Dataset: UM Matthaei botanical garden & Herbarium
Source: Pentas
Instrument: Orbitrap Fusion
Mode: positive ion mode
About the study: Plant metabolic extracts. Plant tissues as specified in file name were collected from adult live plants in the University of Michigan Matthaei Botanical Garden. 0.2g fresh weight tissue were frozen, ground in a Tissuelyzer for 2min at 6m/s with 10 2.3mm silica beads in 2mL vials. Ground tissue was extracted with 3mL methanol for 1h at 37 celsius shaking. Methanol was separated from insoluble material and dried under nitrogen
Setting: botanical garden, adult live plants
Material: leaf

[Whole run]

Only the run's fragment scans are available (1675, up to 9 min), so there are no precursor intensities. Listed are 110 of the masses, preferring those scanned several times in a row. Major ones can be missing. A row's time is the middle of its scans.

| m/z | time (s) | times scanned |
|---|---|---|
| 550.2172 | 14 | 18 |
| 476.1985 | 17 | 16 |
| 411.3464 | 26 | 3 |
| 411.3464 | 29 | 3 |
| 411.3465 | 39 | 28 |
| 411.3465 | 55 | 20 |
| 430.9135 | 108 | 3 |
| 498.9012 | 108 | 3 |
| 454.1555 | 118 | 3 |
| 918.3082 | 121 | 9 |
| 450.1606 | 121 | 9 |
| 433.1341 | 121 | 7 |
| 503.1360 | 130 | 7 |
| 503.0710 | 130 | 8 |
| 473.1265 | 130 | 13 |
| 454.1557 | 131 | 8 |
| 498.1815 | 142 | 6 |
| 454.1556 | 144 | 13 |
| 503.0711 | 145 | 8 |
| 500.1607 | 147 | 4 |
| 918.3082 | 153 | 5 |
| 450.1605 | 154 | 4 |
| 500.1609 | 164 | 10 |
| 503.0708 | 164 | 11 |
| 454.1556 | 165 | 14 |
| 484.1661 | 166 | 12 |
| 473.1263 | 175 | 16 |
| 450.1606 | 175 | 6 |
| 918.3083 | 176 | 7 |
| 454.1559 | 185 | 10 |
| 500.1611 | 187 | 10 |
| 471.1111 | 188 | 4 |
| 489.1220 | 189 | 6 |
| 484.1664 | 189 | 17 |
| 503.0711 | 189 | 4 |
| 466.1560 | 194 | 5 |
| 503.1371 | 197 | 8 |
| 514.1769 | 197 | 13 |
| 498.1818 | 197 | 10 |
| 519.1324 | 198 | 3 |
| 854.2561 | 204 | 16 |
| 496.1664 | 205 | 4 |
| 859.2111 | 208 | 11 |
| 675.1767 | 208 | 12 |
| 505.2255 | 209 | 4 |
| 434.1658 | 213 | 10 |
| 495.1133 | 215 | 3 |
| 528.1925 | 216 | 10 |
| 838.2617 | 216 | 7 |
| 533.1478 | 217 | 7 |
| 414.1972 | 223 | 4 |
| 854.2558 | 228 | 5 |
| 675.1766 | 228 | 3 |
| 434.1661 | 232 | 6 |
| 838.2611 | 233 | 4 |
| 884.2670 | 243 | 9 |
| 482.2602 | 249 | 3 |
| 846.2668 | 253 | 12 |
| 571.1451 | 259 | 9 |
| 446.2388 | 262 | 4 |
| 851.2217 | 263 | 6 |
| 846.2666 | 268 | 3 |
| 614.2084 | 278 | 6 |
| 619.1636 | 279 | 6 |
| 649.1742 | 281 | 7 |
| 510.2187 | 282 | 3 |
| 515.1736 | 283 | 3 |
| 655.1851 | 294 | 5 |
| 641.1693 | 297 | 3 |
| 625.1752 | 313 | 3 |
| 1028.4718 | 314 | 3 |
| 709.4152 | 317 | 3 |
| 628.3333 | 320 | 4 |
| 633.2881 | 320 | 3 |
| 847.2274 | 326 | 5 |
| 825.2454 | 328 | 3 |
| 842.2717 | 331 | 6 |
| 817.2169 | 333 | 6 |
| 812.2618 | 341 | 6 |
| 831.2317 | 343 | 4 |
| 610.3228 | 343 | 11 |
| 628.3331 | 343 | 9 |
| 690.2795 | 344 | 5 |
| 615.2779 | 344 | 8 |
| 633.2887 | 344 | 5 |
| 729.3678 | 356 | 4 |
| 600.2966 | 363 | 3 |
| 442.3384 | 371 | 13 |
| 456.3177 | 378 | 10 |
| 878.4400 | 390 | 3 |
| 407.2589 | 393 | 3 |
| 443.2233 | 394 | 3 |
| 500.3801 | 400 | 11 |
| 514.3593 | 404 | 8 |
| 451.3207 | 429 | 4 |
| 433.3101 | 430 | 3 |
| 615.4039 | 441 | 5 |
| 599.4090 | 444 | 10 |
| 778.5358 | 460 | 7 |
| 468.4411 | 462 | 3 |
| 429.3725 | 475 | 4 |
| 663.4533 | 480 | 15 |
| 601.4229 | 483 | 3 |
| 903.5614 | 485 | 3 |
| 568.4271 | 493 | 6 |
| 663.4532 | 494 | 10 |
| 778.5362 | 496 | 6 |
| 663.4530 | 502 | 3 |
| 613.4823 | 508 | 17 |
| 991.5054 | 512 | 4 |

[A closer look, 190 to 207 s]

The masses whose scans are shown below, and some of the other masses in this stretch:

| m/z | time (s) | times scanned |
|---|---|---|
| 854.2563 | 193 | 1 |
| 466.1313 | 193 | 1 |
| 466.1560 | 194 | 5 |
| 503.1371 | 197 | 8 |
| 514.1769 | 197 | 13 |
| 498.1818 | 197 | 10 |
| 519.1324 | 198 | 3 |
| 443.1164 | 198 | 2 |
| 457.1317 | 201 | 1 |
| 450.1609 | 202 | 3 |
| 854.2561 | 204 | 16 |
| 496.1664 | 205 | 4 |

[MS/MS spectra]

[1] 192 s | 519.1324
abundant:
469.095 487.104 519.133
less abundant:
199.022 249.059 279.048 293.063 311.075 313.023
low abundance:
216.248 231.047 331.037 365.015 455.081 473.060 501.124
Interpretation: Ion C19H28NaO15+, likely [M+Na]+ of C19H28O15; structure open. This ion alone may not settle the call.

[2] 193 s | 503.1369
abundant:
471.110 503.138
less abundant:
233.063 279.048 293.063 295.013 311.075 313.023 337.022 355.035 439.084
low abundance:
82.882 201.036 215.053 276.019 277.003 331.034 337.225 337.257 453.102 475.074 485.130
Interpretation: Losses from the precursor: CH4O to 471.110. Ion C19H28NaO14+, likely [M+Na]+ of C19H28O14; structure open. This ion alone may not settle the call.

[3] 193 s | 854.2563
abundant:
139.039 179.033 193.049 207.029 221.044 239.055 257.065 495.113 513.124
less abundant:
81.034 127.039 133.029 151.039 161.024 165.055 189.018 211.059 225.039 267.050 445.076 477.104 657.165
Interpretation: Peaks explained: 257.065 C11H13O7+, 239.055 C11H11O6+. Ion C34H48NO24+, likely [M+NH4]+ of C34H44O24; structure open. Likely class: Organooxygen compounds.
Chance of each structure for C34H44O24 [M+NH4]+: COC(=O)C1=COC(OC2OC(CO)C(O)C(O)C2O)C2C1C1OC1C2(O)C(O)OC=C1C2OC2C2(O)C(C(=O)OC)=COC(OC3OC(CO)C(O)C(O)C3O)C12 (in silico) 0.11 | not listed 0.89

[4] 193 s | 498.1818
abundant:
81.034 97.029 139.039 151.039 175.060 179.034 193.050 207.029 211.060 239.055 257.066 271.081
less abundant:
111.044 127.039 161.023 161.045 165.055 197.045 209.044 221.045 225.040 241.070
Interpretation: Appears at about the same time as scan 2, and together they fit one molecule, C19H28O14, as [M+Na]+ there and [M+NH4]+ here. That would make the ion C19H32NO14+.

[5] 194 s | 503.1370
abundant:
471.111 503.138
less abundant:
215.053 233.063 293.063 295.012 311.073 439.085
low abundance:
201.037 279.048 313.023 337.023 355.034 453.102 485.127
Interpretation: Losses from the precursor: CH4O to 471.111. Ion C19H28NaO14+, likely [M+Na]+ of C19H28O14; structure open. This ion alone may not settle the call.

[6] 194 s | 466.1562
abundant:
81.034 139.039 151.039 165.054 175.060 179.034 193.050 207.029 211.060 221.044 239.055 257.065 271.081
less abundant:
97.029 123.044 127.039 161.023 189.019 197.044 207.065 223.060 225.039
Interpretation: The ion is C18H28NO13+.

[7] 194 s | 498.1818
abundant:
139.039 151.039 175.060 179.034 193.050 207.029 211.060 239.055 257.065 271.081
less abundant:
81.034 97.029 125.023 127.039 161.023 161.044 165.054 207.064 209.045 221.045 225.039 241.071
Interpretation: Elutes with scan 2, and the two masses fit one molecule, C19H28O14, as [M+Na]+ there and [M+NH4]+ here. So this ion is probably C19H32NO14+.

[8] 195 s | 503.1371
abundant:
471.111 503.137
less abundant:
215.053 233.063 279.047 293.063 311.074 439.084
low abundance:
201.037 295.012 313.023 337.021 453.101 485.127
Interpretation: Losses from the precursor: CH4O to 471.111. Ion C19H28NaO14+, likely [M+Na]+ of C19H28O14; structure open. This ion alone may not settle the call.

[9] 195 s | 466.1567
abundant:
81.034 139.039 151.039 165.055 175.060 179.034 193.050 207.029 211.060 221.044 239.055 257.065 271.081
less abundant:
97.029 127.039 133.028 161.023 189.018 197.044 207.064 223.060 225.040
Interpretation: Ion C18H28NO13+, likely [M+NH4]+ of C18H24O13; structure open.

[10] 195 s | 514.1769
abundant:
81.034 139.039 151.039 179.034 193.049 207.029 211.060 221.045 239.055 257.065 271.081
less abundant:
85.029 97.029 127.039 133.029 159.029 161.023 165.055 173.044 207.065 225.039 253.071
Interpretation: Comes out with scan 1, and the two masses fit one molecule, C19H28O15, as [M+Na]+ there and [M+NH4]+ here. That would make the ion C19H32NO15+.

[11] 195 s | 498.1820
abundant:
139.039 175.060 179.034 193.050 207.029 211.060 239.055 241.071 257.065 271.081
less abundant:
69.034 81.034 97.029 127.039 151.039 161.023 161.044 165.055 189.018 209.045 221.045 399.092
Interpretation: Appears at about the same time as scan 2, and the two masses fit one molecule, C19H28O14, as [M+Na]+ there and [M+NH4]+ here. That would make the ion C19H32NO14+.

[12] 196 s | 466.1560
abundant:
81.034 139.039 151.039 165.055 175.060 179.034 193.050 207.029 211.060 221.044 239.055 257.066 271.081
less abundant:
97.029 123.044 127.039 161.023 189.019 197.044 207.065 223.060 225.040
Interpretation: The ion is C18H28NO13+.

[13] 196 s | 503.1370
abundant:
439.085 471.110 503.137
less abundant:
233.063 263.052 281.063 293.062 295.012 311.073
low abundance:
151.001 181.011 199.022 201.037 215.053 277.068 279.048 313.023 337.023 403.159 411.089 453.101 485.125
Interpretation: Losses from the precursor: CH4O to 471.110. Ion C19H28NaO14+, likely [M+Na]+ of C19H28O14; structure open. This ion alone may not settle the call.

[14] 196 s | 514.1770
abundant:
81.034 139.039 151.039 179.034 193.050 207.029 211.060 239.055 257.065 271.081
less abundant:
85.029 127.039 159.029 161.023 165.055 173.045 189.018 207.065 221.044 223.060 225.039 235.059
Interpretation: Appears at about the same time as scan 1, and together they fit one molecule, C19H28O15, as [M+Na]+ there and [M+NH4]+ here. So this ion is probably C19H32NO15+.

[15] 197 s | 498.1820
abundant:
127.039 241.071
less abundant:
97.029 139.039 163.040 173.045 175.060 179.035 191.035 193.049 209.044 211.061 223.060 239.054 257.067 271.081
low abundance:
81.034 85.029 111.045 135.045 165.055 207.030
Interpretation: Appears at about the same time as scan 2, and the two masses fit one molecule, C19H28O14, as [M+Na]+ there and [M+NH4]+ here. So this ion is probably C19H32NO14+.

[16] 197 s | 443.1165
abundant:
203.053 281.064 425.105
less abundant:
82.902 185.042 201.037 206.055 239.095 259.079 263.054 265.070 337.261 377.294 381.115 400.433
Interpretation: Losses from the precursor: C6H10O5 to 281.064. Formula candidates: C17H24NaO12+, score 0.78; C23H23O7S+, score 0.14. Top candidate: [M+Na]+ of C17H24O12. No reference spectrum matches.

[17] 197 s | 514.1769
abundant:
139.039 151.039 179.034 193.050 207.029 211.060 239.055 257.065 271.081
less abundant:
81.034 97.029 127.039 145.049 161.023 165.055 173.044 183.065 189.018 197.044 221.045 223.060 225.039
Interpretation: Appears at about the same time as scan 1, and the two masses fit one molecule, C19H28O15, as [M+Na]+ there and [M+NH4]+ here. The ion is then C19H32NO15+.

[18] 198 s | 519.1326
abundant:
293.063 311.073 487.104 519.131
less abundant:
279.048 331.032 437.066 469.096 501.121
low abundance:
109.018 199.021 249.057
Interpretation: Ion C19H28NaO15+, likely [M+Na]+ of C19H28O15; structure open. This ion alone may not settle the call.

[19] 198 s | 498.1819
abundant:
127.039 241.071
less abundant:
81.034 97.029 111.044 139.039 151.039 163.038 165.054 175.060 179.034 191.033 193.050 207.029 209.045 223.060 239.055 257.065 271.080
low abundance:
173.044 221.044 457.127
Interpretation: Appears at about the same time as scan 2, and together they fit one molecule, C19H28O14, as [M+Na]+ there and [M+NH4]+ here. That would make the ion C19H32NO14+.

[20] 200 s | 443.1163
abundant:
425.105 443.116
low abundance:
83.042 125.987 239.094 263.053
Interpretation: Losses from the precursor: H2O to 425.105. Ion C17H24NaO12+, likely [M+Na]+ of C17H24O12; structure open. A better scan would help confirm this.
Chance of each structure for C17H24O12 [M+Na]+: Sesamoside, COC(=O)C1=COC(OC2OC(CO)C(O)C(O)C2O)C2C3(C)OC3C(O)C12O 0.13 | 6beta,7beta-epoxy-8-epi-splendoside, COC(=O)C1=COC(OC2OC(CO)C(O)C(O)C2O)C2C1C1OC1C2(O)CO 0.10 | not listed 0.77

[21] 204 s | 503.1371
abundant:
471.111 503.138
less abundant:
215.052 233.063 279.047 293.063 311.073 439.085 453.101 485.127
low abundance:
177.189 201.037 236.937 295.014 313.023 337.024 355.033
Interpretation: Losses from the precursor: CH4O to 471.111. Formula candidates: C23H21F2N4O7+, score 0.18. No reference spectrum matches.

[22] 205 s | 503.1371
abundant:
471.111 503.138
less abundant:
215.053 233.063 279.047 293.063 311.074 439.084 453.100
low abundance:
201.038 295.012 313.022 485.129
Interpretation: Losses from the precursor: CH4O to 471.111. Formula candidates: C25H27O9S+, score 0.45. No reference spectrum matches.

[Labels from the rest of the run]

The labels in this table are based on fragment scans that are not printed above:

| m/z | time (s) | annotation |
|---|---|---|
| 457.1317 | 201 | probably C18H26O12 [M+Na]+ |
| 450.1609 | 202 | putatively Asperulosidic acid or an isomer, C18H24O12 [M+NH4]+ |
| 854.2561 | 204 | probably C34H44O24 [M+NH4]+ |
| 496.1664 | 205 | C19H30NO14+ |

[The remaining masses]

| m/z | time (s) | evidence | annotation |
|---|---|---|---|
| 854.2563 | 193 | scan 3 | probably C34H44O24 [M+NH4]+ |
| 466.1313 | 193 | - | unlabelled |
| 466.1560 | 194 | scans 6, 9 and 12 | probably C18H24O13 [M+NH4]+ |
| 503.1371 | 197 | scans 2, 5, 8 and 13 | probably C19H28O14 [M+Na]+ |
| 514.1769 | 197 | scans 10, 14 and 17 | probably C19H28O15 [M+NH4]+ |
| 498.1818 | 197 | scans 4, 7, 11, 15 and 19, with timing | probably [M+NH4]+ of the molecule that gives 503.1371 (C19H28O14) |
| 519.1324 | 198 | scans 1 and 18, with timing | probably [M+Na]+ of the molecule that gives 514.1769 (C19H28O15) |
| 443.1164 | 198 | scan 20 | probably C17H24O12 [M+Na]+ |

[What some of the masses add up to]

- At 197 s, 2 masses probably come from one molecule, C19H28O14: 503.1371 [M+Na]+ and 498.1818 [M+NH4]+.
- At 197 s, 2 masses probably come from one molecule, C19H28O15: 514.1769 [M+NH4]+ and 519.1324 [M+Na]+.